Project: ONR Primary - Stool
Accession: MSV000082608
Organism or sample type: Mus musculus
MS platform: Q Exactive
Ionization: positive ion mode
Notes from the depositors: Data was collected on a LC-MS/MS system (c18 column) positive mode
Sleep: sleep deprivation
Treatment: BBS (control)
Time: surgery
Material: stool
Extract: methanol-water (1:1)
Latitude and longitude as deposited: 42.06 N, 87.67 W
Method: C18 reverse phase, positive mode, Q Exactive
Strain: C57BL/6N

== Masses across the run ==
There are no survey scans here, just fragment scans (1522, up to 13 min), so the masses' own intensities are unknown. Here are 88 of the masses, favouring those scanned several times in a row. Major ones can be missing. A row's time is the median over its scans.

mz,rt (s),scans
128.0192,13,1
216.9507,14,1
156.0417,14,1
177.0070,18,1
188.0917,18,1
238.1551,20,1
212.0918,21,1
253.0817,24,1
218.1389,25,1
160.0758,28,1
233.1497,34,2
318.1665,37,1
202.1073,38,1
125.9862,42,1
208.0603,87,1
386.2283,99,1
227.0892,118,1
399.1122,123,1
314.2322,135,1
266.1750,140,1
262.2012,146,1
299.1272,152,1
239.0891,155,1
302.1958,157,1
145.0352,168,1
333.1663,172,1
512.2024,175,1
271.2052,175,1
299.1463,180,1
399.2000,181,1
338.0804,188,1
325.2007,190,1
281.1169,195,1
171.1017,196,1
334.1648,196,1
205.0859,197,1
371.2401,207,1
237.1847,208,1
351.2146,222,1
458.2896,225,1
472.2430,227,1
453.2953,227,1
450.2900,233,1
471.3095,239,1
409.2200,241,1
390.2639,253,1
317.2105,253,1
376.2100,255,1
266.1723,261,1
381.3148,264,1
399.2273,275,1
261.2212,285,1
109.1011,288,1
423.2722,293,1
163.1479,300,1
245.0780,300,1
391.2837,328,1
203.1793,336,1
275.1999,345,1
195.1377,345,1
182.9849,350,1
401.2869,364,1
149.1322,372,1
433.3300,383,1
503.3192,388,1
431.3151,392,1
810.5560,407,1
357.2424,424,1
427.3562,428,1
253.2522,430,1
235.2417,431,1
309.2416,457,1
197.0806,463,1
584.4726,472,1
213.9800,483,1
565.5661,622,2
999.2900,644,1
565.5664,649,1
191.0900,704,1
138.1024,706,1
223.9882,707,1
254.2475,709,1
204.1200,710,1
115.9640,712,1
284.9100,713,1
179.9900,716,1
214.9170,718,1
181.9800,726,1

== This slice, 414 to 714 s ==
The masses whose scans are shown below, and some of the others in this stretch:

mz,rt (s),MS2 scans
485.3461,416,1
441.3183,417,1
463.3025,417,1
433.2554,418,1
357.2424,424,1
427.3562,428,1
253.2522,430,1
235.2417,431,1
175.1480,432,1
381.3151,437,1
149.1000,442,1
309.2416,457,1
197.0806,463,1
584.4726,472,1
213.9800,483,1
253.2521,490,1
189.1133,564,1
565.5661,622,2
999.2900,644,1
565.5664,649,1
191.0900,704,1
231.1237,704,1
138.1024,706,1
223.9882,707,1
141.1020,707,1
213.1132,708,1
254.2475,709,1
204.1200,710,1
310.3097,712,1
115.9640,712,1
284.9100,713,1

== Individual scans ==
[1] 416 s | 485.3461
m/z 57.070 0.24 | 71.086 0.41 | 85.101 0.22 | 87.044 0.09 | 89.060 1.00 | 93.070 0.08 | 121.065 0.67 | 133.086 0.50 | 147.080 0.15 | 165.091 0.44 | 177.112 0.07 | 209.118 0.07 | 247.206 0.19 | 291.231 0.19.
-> [M+H]+ of C27H48O7; a weak lead is CCCCCCCCCc1ccc(OCCOCCOCCOCCOCCOCCO)cc1 or something close to it. Likely class: Phenol ethers.
Peak assignments:
- 291.231 = C19H31O2+
- 247.206 = C17H27O+
- 209.118 = C12H17O3+
- 165.091 = C10H13O2+
- 147.080 = C10H11O+
- 121.065 = C8H9O+
- 93.070 = C7H9+
- 87.044 = C4H7O2+
- 85.101 = C6H13+
- 71.086 = C5H11+
- 57.070 = C4H9+
Structure candidates for C27H48O7 [M+H]+, most likely first:
- CCCCCCCCCc1ccc(OCCOCCOCCOCCOCCOCCO)cc1 0.32
- CCCCCCC(C)(C)c1ccc(OCCOCCOCCOCCOCCOCCO)cc1 0.12
- CCC(C)CCC(CC)c1ccc(OCCOCCOCCOCCOCCOCCO)cc1 0.04
- other 0.52

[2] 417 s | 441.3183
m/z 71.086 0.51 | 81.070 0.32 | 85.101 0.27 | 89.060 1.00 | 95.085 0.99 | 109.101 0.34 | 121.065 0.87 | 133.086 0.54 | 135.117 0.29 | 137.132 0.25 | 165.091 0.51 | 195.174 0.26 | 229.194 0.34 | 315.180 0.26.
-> Ion formula probably C25H45O6+. This ion alone may not settle the call.
Peak assignments:
- 315.180 = C16H27O6+
- 229.194 = C17H25+
- 195.174 = C13H23O+
- 165.091 = C10H13O2+
- 137.132 = C10H17+
- 135.117 = C10H15+
- 121.065 = C8H9O+
- 109.101 = C8H13+
- 95.085 = C7H11+
- 85.101 = C6H13+
- 81.070 = C6H9+
- 71.086 = C5H11+

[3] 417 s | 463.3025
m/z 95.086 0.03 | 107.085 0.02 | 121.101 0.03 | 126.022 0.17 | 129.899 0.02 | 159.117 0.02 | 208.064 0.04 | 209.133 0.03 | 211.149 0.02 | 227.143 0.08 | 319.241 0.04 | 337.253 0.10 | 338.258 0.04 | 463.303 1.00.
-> Ion formula probably C27H43O6+. This scan alone may not settle the call.
Peak assignments:
- 463.303 = C27H43O6+ precursor
- 337.253 = C24H33O+
- 319.241 = C24H31+
- 227.143 = C16H19O+
- 209.133 = C16H17+
- 159.117 = C12H15+
- 121.101 = C9H13+
- 107.085 = C8H11+
- 95.086 = C7H11+

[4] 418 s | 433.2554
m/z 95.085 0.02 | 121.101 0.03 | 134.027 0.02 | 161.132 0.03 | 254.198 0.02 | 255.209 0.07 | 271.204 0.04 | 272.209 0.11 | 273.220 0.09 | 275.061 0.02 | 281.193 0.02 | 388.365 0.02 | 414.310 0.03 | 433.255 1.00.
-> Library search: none. No formula scored well. Mass differences fit C6H10O5 to 271.204. Fragments with one fitting formula: 161.132 C12H17+, 121.101 C9H13+, 95.085 C7H11+.

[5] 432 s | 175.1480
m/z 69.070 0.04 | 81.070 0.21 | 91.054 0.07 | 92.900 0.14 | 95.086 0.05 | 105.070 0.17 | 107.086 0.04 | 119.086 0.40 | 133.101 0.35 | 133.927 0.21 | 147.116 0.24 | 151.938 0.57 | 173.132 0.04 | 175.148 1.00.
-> The ion is C13H19+.
Peak assignments:
- 175.148 = C13H19+ precursor
- 147.116 = C11H15+
- 133.101 = C10H13+
- 119.086 = C9H11+
- 107.086 = C8H11+
- 105.070 = C8H9+
- 95.086 = C7H11+
- 91.054 = C7H7+
- 81.070 = C6H9+
- 69.070 = C5H9+

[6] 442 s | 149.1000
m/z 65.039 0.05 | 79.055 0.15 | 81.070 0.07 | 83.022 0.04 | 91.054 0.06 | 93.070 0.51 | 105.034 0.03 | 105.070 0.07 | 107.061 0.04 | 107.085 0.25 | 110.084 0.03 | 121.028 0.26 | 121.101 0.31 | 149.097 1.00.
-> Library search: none. No formula scored well.

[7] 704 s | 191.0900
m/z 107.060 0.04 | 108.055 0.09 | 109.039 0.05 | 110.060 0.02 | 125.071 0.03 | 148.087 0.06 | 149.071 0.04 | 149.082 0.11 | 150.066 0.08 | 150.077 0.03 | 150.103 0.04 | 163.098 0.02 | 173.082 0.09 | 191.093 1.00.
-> The ion is C9H11N4O+.
Peak assignments:
- 191.093 = C9H11N4O+ precursor
- 173.082 = C9H9N4+
- 163.098 = C8H11N4+
- 150.066 = C7H8N3O+
- 149.082 = C7H9N4+
- 149.071 = C8H9N2O+
- 148.087 = C8H10N3+
- 125.071 = C6H9N2O+
- 109.039 = C5H5N2O+
- 108.055 = C5H6N3+
- 107.060 = C6H7N2+

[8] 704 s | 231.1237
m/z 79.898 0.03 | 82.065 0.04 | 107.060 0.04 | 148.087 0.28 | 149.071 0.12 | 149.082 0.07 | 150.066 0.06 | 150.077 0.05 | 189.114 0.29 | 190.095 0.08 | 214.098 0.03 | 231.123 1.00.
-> Ion formula probably C12H15N4O+.
Peak assignments:
- 231.123 = C12H15N4O+ precursor
- 214.098 = C12H12N3O+
- 189.114 = C10H13N4+
- 150.066 = C7H8N3O+
- 149.082 = C7H9N4+
- 149.071 = C8H9N2O+
- 148.087 = C8H10N3+
- 107.060 = C6H7N2+
- 82.065 = C5H8N+
Structure candidates for C12H14N4O [M+H]+, most likely first:
- N-[6-(3,5-dimethylpyrazol-1-yl)-3-pyridinyl]acetamide, CC(=O)Nc1ccc(-n2nc(C)cc2C)nc1 0.13
- CC(=O)Nc1ccc(-n2nc(C)nc2C)cc1 (in silico) 0.03
- other 0.84

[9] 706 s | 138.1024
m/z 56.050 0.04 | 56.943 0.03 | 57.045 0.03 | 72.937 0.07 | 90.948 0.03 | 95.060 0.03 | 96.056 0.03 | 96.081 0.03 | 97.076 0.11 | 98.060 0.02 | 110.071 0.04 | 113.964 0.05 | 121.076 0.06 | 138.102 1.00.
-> The ion is C7H12N3+.
Peak assignments:
- 138.102 = C7H12N3+ precursor
- 121.076 = C7H9N2+
- 110.071 = C5H8N3+
- 97.076 = C5H9N2+
- 96.081 = C6H10N+
- 96.056 = C4H6N3+
- 95.060 = C5H7N2+
- 57.045 = C2H5N2+
- 56.050 = C3H6N+

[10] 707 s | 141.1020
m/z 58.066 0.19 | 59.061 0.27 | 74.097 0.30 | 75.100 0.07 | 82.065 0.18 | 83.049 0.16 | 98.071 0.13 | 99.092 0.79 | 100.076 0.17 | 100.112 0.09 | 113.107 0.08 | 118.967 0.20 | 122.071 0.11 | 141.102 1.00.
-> The ion is C7H13N2O+.
Peak assignments:
- 141.102 = C7H13N2O+ precursor
- 113.107 = C6H13N2+
- 100.076 = C5H10NO+
- 99.092 = C5H11N2+
- 83.049 = C5H7O+
- 82.065 = C5H8N+
- 74.097 = C4H12N+
- 59.061 = C2H7N2+
- 58.066 = C3H8N+

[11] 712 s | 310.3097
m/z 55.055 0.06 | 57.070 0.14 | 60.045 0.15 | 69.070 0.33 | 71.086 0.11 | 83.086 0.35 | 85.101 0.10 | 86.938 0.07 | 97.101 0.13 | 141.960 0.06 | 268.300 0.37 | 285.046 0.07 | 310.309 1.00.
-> The ion is C20H40NO+.
Peak assignments:
- 310.309 = C20H40NO+ precursor
- 268.300 = C18H38N+
- 97.101 = C7H13+
- 85.101 = C6H13+
- 83.086 = C6H11+
- 71.086 = C5H11+
- 69.070 = C5H9+
- 60.045 = C2H6NO+
- 57.070 = C4H9+
- 55.055 = C4H7+

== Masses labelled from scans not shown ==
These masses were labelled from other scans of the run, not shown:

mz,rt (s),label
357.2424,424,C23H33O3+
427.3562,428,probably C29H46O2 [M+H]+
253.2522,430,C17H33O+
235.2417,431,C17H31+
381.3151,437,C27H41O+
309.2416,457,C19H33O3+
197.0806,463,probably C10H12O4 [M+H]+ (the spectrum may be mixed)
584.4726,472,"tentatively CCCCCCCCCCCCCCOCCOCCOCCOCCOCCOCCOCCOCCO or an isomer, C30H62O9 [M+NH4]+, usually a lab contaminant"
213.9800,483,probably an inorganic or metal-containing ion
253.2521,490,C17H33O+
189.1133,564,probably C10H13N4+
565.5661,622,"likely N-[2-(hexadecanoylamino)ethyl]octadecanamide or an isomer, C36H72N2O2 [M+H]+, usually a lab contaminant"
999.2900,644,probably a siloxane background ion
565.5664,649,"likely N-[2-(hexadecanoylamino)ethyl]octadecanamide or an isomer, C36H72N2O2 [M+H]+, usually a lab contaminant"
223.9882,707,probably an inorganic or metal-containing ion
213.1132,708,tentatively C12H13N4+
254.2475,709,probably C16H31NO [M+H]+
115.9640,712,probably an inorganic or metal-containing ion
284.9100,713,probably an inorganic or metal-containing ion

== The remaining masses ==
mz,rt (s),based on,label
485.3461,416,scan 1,"tentatively CCCCCCCCCc1ccc(OCCOCCOCCOCCOCCOCCO)cc1 or an isomer, C27H48O7 [M+H]+, usually a lab contaminant"
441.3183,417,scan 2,tentatively C25H45O6+
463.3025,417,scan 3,tentatively C27H43O6+
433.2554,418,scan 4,unassigned
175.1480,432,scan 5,C13H19+
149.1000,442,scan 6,unassigned
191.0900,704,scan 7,C9H11N4O+
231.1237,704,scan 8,tentatively C12H15N4O+
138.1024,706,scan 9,C7H12N3+
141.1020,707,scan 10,C7H13N2O+
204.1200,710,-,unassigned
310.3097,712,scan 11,C20H40NO+